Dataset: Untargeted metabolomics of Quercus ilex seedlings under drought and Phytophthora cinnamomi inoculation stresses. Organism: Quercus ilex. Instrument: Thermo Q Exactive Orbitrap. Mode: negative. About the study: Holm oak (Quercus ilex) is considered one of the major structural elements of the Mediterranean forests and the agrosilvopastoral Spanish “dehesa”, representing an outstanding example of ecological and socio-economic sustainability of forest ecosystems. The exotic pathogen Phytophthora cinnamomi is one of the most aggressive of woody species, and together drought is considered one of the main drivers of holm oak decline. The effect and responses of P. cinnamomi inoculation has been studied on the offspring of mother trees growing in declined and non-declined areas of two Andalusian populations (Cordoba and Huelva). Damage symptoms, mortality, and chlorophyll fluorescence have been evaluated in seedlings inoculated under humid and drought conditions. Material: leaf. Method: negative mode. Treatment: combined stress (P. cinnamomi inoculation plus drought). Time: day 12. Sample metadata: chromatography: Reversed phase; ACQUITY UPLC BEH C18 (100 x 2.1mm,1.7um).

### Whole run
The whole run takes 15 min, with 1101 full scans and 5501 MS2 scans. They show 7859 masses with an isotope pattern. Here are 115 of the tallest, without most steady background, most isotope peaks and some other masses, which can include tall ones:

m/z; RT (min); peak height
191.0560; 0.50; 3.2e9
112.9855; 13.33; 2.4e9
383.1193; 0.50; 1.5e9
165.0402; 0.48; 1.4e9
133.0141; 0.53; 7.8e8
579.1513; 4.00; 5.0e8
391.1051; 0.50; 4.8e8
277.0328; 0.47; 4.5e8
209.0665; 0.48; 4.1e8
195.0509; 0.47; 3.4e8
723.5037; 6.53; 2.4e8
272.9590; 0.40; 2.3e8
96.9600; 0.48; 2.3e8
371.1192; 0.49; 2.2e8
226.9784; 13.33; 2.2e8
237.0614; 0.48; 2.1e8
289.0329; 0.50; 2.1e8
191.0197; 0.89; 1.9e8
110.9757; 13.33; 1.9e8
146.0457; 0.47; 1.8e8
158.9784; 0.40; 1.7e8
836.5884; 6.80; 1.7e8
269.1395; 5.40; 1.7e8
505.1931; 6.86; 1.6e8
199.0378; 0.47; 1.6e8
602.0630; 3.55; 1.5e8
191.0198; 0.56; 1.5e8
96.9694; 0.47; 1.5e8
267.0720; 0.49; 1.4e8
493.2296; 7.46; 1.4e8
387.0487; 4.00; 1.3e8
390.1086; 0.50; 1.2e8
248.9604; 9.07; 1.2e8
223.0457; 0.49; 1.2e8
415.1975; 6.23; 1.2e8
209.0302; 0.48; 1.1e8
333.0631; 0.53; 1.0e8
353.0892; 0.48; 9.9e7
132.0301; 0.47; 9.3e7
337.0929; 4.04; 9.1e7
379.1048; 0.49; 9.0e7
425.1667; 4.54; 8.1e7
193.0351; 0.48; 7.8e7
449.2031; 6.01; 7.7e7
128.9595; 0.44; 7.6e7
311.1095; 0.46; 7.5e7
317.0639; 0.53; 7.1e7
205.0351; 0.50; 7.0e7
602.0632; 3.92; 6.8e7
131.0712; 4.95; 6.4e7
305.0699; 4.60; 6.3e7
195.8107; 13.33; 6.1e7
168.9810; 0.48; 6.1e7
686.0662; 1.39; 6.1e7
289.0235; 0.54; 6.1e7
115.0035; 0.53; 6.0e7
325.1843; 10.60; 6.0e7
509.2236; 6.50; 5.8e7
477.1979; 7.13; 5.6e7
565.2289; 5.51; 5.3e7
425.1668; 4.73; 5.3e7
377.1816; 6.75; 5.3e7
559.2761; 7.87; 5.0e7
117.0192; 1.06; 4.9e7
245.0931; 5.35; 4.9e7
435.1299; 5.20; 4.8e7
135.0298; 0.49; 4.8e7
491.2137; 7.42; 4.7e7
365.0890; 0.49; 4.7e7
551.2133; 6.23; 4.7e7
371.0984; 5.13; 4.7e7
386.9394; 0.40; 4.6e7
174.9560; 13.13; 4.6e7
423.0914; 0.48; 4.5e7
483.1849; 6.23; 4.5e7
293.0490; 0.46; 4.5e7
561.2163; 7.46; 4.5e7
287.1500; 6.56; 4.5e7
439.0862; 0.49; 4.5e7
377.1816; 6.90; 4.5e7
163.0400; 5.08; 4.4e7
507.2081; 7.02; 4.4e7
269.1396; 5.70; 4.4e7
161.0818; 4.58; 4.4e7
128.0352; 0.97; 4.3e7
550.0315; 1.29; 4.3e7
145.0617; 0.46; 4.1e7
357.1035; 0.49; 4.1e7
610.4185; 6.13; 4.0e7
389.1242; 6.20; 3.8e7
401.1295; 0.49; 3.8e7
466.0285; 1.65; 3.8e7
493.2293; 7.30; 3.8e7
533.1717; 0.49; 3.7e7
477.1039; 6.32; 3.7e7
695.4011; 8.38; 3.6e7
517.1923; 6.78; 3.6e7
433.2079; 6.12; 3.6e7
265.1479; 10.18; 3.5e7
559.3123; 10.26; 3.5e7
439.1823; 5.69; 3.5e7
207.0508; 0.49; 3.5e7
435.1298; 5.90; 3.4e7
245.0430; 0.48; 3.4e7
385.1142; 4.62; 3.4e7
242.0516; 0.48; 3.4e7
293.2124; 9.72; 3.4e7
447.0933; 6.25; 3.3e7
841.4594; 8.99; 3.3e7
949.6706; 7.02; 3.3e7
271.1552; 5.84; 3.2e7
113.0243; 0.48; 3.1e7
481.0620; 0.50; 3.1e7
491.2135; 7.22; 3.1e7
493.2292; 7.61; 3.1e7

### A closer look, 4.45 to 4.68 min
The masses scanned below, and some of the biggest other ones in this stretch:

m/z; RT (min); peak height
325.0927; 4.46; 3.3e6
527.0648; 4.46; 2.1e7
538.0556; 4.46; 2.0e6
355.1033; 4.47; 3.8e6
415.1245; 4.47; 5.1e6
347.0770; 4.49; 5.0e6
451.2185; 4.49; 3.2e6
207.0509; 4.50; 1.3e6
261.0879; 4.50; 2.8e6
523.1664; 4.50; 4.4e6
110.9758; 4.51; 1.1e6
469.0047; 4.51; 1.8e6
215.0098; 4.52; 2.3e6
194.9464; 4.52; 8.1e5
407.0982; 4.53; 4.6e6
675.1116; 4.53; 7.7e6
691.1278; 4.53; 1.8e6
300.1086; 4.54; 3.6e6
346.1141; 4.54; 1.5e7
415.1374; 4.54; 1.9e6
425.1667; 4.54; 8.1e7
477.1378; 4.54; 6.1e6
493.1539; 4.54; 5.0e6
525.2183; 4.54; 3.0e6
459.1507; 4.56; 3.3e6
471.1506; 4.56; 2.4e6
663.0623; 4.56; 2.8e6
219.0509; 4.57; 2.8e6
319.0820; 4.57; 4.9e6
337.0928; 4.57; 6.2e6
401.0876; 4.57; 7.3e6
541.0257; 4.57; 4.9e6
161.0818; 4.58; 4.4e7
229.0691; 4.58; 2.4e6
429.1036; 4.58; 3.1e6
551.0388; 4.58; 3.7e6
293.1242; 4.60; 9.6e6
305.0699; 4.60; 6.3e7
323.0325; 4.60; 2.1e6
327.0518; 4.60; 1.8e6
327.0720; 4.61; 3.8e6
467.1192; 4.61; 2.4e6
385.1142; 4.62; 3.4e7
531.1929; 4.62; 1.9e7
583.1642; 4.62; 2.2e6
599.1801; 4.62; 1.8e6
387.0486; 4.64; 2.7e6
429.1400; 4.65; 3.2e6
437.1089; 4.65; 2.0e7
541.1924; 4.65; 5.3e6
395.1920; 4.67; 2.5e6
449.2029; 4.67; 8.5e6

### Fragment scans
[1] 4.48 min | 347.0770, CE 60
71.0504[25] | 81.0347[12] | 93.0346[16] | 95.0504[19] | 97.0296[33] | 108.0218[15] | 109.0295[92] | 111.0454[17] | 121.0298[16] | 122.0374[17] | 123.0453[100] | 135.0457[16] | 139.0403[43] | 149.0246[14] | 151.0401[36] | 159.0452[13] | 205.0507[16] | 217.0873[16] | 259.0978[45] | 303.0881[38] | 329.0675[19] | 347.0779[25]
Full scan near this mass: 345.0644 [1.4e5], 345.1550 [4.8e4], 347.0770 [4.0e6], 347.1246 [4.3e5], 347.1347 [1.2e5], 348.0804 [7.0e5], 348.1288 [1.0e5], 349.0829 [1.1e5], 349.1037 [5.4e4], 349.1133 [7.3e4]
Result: The ion is C17H15O8-. Likely class: Flavonoids.
Fragment ions:
  71.0504 C4H7O-
  81.0347 C5H5O-
  93.0346 C6H5O-
  95.0504 C6H7O-
  97.0296 C5H5O2-
  108.0218 C6H4O2-•
  109.0295 C6H5O2-
  111.0454 C6H7O2-
  121.0298 C7H5O2-
  122.0374 C7H6O2-•
  123.0453 C7H7O2-
  135.0457 C8H7O2-
  139.0403 C7H7O3-
  149.0246 C8H5O3-
  151.0401 C8H7O3-
  159.0452 C10H7O2-
  205.0507 C11H9O4-
  217.0873 C13H13O3-
  259.0978 C15H15O4- loss of C2O4
  303.0881 C16H15O6- loss of CO2
  329.0675 C17H13O7- loss of H2O
  347.0779 precursor

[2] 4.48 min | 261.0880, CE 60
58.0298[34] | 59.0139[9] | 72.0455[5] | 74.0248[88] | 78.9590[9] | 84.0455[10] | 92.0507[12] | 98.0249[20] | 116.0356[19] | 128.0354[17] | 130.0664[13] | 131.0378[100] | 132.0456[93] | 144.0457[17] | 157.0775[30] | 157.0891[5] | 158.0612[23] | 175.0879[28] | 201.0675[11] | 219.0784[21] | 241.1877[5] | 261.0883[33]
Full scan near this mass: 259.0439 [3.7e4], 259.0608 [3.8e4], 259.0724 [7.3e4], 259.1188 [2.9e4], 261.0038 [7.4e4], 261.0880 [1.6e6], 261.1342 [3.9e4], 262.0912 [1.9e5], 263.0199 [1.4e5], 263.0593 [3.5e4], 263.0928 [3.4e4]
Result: The ion is C13H13N2O4-. Likely class: Carboxylic acids and derivatives.
Fragment ions:
  58.0298 C2H4NO-
  59.0139 C2H3O2-
  72.0455 C3H6NO-
  74.0248 C2H4NO2-
  84.0455 C4H6NO-
  92.0507 C6H6N-
  98.0249 C4H4NO2-
  116.0356 C4H6NO3-
  128.0354 C5H6NO3-
  130.0664 C9H8N-
  131.0378 C8H5NO-•
  132.0456 C8H6NO-
  144.0457 C9H6NO-
  157.0775 C10H9N2-
  158.0612 C10H8NO-
  175.0879 C10H11N2O- loss of C3H2O3
  201.0675 C11H9N2O2- loss of C2H4O2
  219.0784 C11H11N2O3- loss of C2H2O
  261.0883 precursor

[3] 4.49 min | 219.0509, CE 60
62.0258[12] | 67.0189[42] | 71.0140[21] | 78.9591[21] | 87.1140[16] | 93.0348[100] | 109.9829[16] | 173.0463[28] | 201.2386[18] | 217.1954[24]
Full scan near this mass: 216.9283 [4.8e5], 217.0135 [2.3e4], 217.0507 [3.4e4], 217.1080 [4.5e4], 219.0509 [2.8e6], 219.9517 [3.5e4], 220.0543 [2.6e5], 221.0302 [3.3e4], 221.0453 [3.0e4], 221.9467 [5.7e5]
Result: The ion is C8H11O7-.
Fragment ions:
  67.0189 C4H3O-
  71.0140 C3H3O2-
  93.0348 C6H5O-
  173.0463 C7H9O5- loss of CH2O2

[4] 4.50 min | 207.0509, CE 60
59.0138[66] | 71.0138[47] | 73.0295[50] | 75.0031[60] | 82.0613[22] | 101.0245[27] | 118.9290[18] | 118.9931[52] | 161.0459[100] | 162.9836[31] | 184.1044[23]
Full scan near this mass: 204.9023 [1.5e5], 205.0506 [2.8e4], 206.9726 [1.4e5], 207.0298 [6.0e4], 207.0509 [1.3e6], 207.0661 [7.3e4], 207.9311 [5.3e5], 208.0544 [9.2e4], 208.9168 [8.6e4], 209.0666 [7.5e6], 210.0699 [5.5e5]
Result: The ion is C7H11O7-.
Fragment ions:
  59.0138 C2H3O2-
  71.0138 C3H3O2-
  73.0295 C3H5O2-
  101.0245 C4H5O3-
  161.0459 C6H9O5- loss of CH2O2

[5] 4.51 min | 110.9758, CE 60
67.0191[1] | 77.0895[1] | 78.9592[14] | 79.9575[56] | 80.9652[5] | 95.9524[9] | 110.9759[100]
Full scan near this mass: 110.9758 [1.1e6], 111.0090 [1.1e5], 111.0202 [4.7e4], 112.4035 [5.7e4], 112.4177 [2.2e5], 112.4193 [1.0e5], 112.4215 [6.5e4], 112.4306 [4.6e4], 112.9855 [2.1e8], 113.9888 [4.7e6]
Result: Reads as magnesium adduct ion (MgC3H3OS-).

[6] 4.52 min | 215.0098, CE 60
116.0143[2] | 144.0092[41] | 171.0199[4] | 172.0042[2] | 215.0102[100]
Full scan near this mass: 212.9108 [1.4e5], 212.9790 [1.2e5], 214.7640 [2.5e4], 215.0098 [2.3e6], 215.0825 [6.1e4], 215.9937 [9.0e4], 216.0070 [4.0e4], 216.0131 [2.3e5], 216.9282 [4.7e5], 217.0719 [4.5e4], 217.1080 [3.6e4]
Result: Ion C10H3N2O4-, likely [M-H]- of C10H4N2O4; structure open.
Possible structures for C10H4N2O4 [M-H]- (probability):
  0.49 pyrrolo[3,4-f]isoindole-1,3,5,7-tetrone, O=c1[nH]c(=O)c2cc3c(=O)[nH]c(=O)c3cc12
  0.11 pyrrolo[3,4-e]isoindole-1,3,6,8-tetrone, O=c1[nH]c(=O)c2c1ccc1c(=O)[nH]c(=O)c12
  0.04 3,5-diiminofuro[3,4-f][2]benzofuran-1,7-dione, N=c1oc(=O)c2cc3c(=O)oc(=N)c3cc12
  0.36 not listed

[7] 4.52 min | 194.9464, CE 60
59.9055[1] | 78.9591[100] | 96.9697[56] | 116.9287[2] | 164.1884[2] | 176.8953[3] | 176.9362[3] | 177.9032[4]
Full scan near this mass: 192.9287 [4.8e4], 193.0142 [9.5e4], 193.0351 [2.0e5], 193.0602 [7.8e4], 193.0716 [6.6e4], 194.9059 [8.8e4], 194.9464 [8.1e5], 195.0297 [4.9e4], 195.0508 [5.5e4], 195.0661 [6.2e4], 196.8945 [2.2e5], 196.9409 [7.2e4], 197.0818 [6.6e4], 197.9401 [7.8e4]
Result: Reads as inorganic or metal-containing ion.

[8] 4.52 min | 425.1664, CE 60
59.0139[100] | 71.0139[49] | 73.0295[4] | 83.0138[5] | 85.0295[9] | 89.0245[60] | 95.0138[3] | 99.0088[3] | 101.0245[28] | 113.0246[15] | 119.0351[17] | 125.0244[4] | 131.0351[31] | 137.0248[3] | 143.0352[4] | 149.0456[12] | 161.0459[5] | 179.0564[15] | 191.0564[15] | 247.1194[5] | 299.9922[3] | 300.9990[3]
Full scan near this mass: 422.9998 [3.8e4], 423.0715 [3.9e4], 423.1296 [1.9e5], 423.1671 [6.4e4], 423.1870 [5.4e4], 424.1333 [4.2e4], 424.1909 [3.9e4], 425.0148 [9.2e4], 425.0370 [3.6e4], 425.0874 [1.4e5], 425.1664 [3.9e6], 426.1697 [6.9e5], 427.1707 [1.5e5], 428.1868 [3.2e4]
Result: The ion is C17H29O12-.
Fragment ions:
  59.0139 C2H3O2-
  71.0139 C3H3O2-
  83.0138 C4H3O2-
  85.0295 C4H5O2-
  89.0245 C3H5O3-
  101.0245 C4H5O3-
  113.0246 C5H5O3-
  119.0351 C4H7O4-
  131.0351 C5H7O4-
  143.0352 C6H7O4-
  149.0456 C5H9O5-
  161.0459 C6H9O5-
  179.0564 C6H11O6-
  191.0564 C7H11O6-
  247.1194 C11H19O6-

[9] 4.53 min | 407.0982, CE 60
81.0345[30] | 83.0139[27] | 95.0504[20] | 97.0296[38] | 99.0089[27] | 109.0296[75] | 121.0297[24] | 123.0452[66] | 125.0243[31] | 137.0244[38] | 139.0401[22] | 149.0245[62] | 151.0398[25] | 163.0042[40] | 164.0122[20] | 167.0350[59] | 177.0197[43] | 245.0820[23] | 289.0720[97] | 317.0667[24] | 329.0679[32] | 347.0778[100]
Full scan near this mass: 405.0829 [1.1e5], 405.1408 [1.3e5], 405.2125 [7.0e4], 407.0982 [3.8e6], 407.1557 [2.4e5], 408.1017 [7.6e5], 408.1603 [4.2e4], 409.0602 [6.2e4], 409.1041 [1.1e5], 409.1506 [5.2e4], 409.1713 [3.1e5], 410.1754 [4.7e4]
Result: The ion is C19H19O10-.
Fragment ions:
  81.0345 C5H5O-
  83.0139 C4H3O2-
  95.0504 C6H7O-
  97.0296 C5H5O2-
  99.0089 C4H3O3-
  109.0296 C6H5O2-
  121.0297 C7H5O2-
  123.0452 C7H7O2-
  125.0243 C6H5O3-
  137.0244 C7H5O3-
  139.0401 C7H7O3-
  149.0245 C8H5O3-
  151.0398 C8H7O3-
  167.0350 C8H7O4-
  177.0197 C9H5O4-
  245.0820 C14H13O4-
  289.0720 C15H13O6-
  317.0667 C16H13O7- loss of C3H6O3
  329.0679 C17H13O7- loss of C2H6O3
  347.0778 C17H15O8- loss of C2H4O2

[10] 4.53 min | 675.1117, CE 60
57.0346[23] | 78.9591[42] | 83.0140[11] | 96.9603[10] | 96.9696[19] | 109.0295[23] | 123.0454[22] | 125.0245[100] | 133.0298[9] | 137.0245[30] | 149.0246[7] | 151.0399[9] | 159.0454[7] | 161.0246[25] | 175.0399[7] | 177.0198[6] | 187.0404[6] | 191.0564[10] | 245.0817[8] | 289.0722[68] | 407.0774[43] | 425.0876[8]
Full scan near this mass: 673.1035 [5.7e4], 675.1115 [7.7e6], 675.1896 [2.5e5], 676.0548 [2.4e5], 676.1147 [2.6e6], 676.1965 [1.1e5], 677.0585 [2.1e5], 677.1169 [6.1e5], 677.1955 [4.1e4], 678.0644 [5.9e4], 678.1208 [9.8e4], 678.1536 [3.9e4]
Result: Tentative formulas, best first: C30H28O16P-, score 0.78. If right, neutral C30H29O16P, [M-H]-. Assuming C30H28O16P-: fragments: 425.0876 C22H17O9-, 407.0774 C22H15O8-, 289.0722 C15H13O6-, 245.0817 C14H13O4-, 191.0564 C7H11O6-, 187.0404 C11H7O3-, 177.0198 C9H5O4-, 175.0399 C10H7O3-, 161.0246 C9H5O3-, 159.0454 C10H7O2-, 151.0399 C8H7O3-, 149.0246 C8H5O3-, 137.0245 C7H5O3-, 133.0298 C8H5O2-, 125.0245 C6H5O3-, 123.0454 C7H7O2-, 109.0295 C6H5O2-, 96.9696 H2O4P-, 83.0140 C4H3O2-, 78.9591 O3P-, 57.0346 C3H5O-. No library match.

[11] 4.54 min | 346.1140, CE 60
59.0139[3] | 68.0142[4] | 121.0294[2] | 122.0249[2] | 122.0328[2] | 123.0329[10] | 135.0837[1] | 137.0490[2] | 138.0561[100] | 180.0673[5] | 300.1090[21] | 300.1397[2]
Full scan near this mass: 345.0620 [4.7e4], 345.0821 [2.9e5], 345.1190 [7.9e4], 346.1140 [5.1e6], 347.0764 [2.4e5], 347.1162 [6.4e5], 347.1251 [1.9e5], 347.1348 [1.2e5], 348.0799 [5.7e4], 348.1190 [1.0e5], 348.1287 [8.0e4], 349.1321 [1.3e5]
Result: The ion is C14H20NO9-.
Fragment ions:
  123.0329 C6H5NO2-•
  138.0561 C7H8NO2-
  180.0673 C9H10NO3-
  300.1090 C13H18NO7- loss of CH2O2

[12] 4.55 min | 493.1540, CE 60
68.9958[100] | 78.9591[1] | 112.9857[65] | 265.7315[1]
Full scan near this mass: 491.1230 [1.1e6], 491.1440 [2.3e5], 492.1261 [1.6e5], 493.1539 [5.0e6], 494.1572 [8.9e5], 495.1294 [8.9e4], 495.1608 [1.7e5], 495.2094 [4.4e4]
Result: Elutes with scan 8, and the two masses fit one molecule, C16H28O10, as [M+HCOO]- there and [M+HCOO+HCOONa]- here. From this scan alone: Ion C18H28F3O12-, likely [M+CF3COO]- of C16H28O10; structure open. Another ion of the same compound would help confirm this.
Fragment ions:
  68.9958 CF3-
  112.9857 C2F3O2-

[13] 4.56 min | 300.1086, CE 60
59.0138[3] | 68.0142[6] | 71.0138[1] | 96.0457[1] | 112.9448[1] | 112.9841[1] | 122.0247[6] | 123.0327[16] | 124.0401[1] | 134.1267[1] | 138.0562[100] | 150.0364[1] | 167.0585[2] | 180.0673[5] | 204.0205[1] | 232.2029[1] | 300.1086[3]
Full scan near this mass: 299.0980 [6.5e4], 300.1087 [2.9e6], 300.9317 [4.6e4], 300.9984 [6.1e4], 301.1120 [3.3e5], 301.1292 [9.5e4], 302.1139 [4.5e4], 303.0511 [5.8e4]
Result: Appears at about the same time as scan 11, whose fragments include this mass, so it may be a piece broken off in the ion source. Without that clue: The ion is C13H18NO7-.
Fragment ions:
  68.0142 C3H2NO-
  122.0247 C6H4NO2-
  123.0327 C6H5NO2-•
  138.0562 C7H8NO2-
  180.0673 C9H10NO3-
  300.1086 precursor

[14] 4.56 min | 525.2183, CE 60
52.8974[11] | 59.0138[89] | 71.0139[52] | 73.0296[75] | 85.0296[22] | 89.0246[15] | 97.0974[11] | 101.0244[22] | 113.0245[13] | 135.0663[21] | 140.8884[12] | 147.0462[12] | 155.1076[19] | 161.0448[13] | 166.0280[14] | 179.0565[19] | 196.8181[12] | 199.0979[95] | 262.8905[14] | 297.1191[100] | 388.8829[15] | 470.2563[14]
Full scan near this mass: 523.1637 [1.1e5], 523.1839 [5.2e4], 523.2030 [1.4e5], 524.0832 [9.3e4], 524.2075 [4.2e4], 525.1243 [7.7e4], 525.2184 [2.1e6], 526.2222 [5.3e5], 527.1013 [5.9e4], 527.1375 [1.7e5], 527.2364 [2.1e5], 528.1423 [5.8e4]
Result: The ion is C22H37O14-.
Fragment ions:
  59.0138 C2H3O2-
  71.0139 C3H3O2-
  73.0296 C3H5O2-
  85.0296 C4H5O2-
  89.0246 C3H5O3-
  101.0244 C4H5O3-
  113.0245 C5H5O3-
  135.0663 C5H11O4-
  147.0462 C9H7O2-
  155.1076 C9H15O2-
  161.0448 C6H9O5-
  166.0280 C8H6O4-•
  179.0565 C6H11O6-
  199.0979 C10H15O4-
  297.1191 C11H21O9-

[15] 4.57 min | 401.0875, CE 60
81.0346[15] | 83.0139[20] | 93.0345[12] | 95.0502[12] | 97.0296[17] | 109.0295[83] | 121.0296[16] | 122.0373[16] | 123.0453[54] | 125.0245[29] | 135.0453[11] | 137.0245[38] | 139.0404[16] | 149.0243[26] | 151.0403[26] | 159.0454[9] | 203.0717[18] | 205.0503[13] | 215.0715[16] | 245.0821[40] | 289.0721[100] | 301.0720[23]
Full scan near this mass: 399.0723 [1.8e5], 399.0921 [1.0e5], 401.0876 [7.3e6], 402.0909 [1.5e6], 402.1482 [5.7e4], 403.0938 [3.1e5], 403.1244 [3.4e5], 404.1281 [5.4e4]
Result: Ion C20H17O9-, likely [M-H]- of C20H18O9; structure open.
Fragment ions:
  81.0346 C5H5O-
  83.0139 C4H3O2-
  93.0345 C6H5O-
  95.0502 C6H7O-
  97.0296 C5H5O2-
  109.0295 C6H5O2-
  121.0296 C7H5O2-
  122.0373 C7H6O2-•
  123.0453 C7H7O2-
  125.0245 C6H5O3-
  135.0453 C8H7O2-
  137.0245 C7H5O3-
  139.0404 C7H7O3-
  149.0243 C8H5O3-
  151.0403 C8H7O3-
  159.0454 C10H7O2-
  203.0717 C12H11O3-
  205.0503 C11H9O4-
  215.0715 C13H11O3-
  245.0821 C14H13O4-
  289.0721 C15H13O6-
  301.0720 C16H13O6-

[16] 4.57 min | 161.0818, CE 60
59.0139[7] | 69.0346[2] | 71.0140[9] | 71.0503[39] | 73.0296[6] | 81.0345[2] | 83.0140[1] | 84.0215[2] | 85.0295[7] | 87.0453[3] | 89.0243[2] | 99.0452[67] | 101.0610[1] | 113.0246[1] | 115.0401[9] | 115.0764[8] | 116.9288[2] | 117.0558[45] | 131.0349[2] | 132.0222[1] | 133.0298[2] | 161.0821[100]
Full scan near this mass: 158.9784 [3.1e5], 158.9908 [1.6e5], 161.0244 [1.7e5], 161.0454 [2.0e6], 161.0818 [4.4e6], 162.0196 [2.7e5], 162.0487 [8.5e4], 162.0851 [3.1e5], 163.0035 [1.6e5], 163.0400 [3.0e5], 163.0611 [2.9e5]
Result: The ion is C7H13O4-.
Fragment ions:
  59.0139 C2H3O2-
  71.0140 C3H3O2- loss of C4H10O2
  71.0503 C4H7O- loss of C3H6O3
  73.0296 C3H5O2- loss of C4H8O2
  85.0295 C4H5O2- loss of C3H8O2
  87.0453 C4H7O2- loss of C3H6O2
  99.0452 C5H7O2- loss of C2H6O2
  115.0401 C5H7O3- loss of C2H6O
  115.0764 C6H11O2- loss of CH2O2
  117.0558 C5H9O3- loss of C2H4O
  161.0821 precursor

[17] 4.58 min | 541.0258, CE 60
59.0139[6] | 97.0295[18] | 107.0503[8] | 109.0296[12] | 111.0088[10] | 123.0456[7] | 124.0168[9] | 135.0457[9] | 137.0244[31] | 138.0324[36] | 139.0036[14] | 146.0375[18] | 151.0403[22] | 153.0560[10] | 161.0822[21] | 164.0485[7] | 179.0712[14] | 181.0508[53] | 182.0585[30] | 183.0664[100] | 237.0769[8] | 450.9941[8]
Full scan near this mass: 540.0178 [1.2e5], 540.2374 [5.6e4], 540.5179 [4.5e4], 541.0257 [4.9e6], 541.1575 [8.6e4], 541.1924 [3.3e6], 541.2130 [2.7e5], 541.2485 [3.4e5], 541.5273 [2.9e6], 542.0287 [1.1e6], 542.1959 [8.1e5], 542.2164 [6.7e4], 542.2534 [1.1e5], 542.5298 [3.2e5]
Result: Reads as multiply charged ion. Another ion of the same compound would help confirm this.

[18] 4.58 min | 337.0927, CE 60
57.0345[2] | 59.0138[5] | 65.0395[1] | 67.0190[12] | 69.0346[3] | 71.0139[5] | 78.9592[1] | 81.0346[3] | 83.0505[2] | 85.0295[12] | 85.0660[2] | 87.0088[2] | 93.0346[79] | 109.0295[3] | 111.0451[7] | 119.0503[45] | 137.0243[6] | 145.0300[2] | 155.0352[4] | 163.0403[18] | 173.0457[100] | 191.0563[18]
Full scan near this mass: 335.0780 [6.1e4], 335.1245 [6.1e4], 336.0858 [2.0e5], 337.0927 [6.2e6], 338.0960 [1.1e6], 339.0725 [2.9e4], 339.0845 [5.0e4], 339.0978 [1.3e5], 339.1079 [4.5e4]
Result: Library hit: 4-P-Coumaroylquinic acid; C16H18O8; [M-H]-; O=C(C=Cc1ccc(O)cc1)OC1C(O)CC(O)(C(=O)O)CC1O.
Fragment ions:
  57.0345 C3H5O-
  59.0138 C2H3O2- acetate or sugar cross-ring ion
  67.0190 C4H3O-
  69.0346 C4H5O-
  71.0139 C3H3O2-
  81.0346 C5H5O-
  83.0505 C5H7O-
  85.0295 C4H5O2-
  93.0346 C6H5O- (*c1ccc(O)cc1)
  109.0295 C6H5O2-
  111.0451 C6H7O2-
  119.0503 C8H7O- (*C=Cc1ccc(O)cc1)
  137.0243 C7H5O3-
  155.0352 C7H7O4-
  163.0403 C9H7O3- coumarate
  173.0457 C7H9O5- (*C1C(O)CC(O)(C(=O)O)CC1O)
  191.0563 C7H11O6- quinate

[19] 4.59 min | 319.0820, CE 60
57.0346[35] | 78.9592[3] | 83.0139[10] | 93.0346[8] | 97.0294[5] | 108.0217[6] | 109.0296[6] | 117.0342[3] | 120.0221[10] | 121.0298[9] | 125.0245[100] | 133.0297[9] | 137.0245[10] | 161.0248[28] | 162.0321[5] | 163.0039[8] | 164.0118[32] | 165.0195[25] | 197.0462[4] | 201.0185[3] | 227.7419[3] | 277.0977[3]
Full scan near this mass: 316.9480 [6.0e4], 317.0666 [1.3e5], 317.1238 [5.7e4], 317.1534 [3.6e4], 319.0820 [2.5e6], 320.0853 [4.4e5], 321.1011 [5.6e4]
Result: Ion C16H15O7-, likely [M-H]- of C16H16O7; structure open.
Fragment ions:
  57.0346 C3H5O-
  83.0139 C4H3O2-
  93.0346 C6H5O-
  97.0294 C5H5O2-
  109.0296 C6H5O2-
  121.0298 C7H5O2-
  125.0245 C6H5O3-
  133.0297 C8H5O2-
  137.0245 C7H5O3-
  161.0248 C9H5O3-
  165.0195 C8H5O4-
Possible structures for C16H16O7 [M-H]- (probability):
  0.19 COC1(O)Cc2c(O)cc(O)cc2OC1c1ccc(O)c(O)c1
  0.17 COC1(c2ccc(O)c(O)c2)Oc2cc(O)cc(O)c2CC1O
  0.04 COC1(O)c2ccc(O)cc2OC(c2ccc(O)c(O)c2)C1O
  0.60 not listed

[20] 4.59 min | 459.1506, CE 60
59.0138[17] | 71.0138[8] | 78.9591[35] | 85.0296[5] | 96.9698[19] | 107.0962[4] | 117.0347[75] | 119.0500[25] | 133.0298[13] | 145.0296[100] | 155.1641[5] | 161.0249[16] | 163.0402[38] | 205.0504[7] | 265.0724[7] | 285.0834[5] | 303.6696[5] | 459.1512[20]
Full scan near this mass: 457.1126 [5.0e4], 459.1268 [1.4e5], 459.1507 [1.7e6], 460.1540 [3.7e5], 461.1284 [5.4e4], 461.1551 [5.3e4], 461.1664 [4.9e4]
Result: Ion C20H27O12-, likely [M-H]- of C20H28O12; structure open. Likely class: Fatty Acyls.
Fragment ions:
  59.0138 C2H3O2-
  71.0138 C3H3O2-
  85.0296 C4H5O2-
  117.0347 C8H5O-
  119.0500 C8H7O-
  133.0298 C8H5O2-
  145.0296 C9H5O2-
  161.0249 C9H5O3-
  163.0402 C9H7O3-
  205.0504 C11H9O4-
  265.0724 C13H13O6-
  285.0834 C9H17O10-
  459.1512 precursor
Possible structures for C20H28O12 [M-H]- (probability):
  0.22 O=C(C=Cc1ccc(O)cc1)OCC1OC(OCC(O)C(O)C(O)CO)C(O)C(O)C1O (in silico)
  0.78 not listed

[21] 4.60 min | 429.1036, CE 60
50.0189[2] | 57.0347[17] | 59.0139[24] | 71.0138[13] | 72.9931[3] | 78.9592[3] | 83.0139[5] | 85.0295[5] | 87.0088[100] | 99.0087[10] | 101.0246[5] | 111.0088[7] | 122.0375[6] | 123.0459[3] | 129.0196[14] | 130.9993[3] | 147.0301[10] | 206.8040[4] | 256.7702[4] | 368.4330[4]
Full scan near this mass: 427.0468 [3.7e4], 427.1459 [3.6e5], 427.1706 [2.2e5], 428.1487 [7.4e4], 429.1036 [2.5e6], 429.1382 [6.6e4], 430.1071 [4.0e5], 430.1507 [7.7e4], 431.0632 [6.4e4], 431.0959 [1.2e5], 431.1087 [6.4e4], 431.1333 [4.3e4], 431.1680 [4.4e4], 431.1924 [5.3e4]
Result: The ion is C18H21O12-.
Fragment ions:
  57.0347 C3H5O-
  59.0139 C2H3O2-
  71.0138 C3H3O2-
  83.0139 C4H3O2-
  85.0295 C4H5O2-
  87.0088 C3H3O3-
  99.0087 C4H3O3-
  101.0246 C4H5O3-
  111.0088 C5H3O3-
  129.0196 C5H5O4-
  147.0301 C5H7O5-

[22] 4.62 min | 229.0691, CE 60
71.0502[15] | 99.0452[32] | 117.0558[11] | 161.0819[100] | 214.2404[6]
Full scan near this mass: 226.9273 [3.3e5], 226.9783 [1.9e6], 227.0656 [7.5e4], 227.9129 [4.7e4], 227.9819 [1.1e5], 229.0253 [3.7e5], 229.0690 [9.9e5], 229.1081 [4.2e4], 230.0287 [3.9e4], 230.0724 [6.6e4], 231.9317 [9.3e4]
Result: Ion formula probably C8H14NaO6-. Another ion of the same compound would help confirm this.
Fragment ions:
  71.0502 C4H7O-
  99.0452 C5H7O2-
  117.0558 C5H9O3-
  161.0819 C7H13O4- loss of CHNaO2

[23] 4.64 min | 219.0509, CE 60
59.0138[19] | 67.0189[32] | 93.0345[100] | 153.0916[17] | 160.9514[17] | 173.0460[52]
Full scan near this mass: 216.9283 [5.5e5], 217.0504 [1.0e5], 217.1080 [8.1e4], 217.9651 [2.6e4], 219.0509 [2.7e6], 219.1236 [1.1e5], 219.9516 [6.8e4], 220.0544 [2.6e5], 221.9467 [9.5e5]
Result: The ion is C8H11O7-.
Fragment ions:
  59.0138 C2H3O2-
  67.0189 C4H3O-
  93.0345 C6H5O-
  173.0460 C7H9O5- loss of CH2O2

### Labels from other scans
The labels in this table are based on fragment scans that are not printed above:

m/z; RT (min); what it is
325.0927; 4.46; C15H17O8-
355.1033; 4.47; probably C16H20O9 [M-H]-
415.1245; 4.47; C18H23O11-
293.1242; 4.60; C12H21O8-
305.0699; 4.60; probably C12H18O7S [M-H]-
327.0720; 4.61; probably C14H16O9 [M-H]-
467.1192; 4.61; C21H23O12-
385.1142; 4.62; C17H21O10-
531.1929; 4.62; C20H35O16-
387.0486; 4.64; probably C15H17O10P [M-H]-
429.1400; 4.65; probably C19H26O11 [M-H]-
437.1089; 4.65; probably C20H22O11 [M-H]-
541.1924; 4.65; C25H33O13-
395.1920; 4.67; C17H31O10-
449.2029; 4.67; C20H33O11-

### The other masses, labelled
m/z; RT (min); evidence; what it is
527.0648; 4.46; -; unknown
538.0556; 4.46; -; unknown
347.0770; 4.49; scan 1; C17H15O8-
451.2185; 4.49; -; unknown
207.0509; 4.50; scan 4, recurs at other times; C7H11O7- (perhaps background, or a peak's tail)
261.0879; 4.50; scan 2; C13H13N2O4-
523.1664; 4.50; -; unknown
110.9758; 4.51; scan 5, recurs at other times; probably a magnesium adduct ion (perhaps background, or a peak's tail)
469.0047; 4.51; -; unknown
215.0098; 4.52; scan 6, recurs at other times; probably C10H4N2O4 [M-H]- (perhaps background, or a peak's tail)
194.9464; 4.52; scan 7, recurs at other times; probably an inorganic or metal-containing ion (perhaps background, or a peak's tail)
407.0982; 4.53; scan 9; C19H19O10-
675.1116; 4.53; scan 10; unknown
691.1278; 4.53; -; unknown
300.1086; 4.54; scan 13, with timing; C13H18NO7-, probably an in-source fragment of the molecule that gives 346.1141 (C14H20NO9-)
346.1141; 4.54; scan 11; C14H20NO9-
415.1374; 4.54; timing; probably [M+Cl]- of the molecule that gives 493.1539 (C16H28O10)
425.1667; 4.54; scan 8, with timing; probably [M+HCOO]- of the molecule that gives 493.1539 (C16H28O10)
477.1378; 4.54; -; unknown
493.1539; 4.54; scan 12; probably C16H28O10 [M+CF3COO]-
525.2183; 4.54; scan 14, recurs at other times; C22H37O14- (perhaps background, or a peak's tail)
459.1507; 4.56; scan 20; probably C20H28O12 [M-H]-
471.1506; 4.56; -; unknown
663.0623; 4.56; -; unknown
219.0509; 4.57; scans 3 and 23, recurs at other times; C8H11O7- (perhaps background, or a peak's tail)
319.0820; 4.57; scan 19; probably C16H16O7 [M-H]-
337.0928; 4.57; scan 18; putatively 4-P-Coumaroylquinic acid, C16H18O8 [M-H]-
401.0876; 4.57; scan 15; probably C20H18O9 [M-H]-
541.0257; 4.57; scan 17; probably a multiply charged ion
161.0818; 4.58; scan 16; C7H13O4-
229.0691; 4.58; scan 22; tentatively C8H14NaO6-
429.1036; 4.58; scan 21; C18H21O12-
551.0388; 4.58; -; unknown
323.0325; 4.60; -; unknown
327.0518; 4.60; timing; probably [M+Na-2H]- of the molecule that gives 305.0699 (C12H18O7S)
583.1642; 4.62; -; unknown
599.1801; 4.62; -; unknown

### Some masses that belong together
- At 4.54 min, 3 masses probably come from one molecule, C16H28O10: 493.1539 [M+CF3COO]-, 425.1667 [M+HCOO]- and 415.1374 [M+Cl]-.
- At 4.60 min, 2 masses probably come from one molecule, C12H18O7S: 305.0699 [M-H]- and 327.0518 [M+Na-2H]-.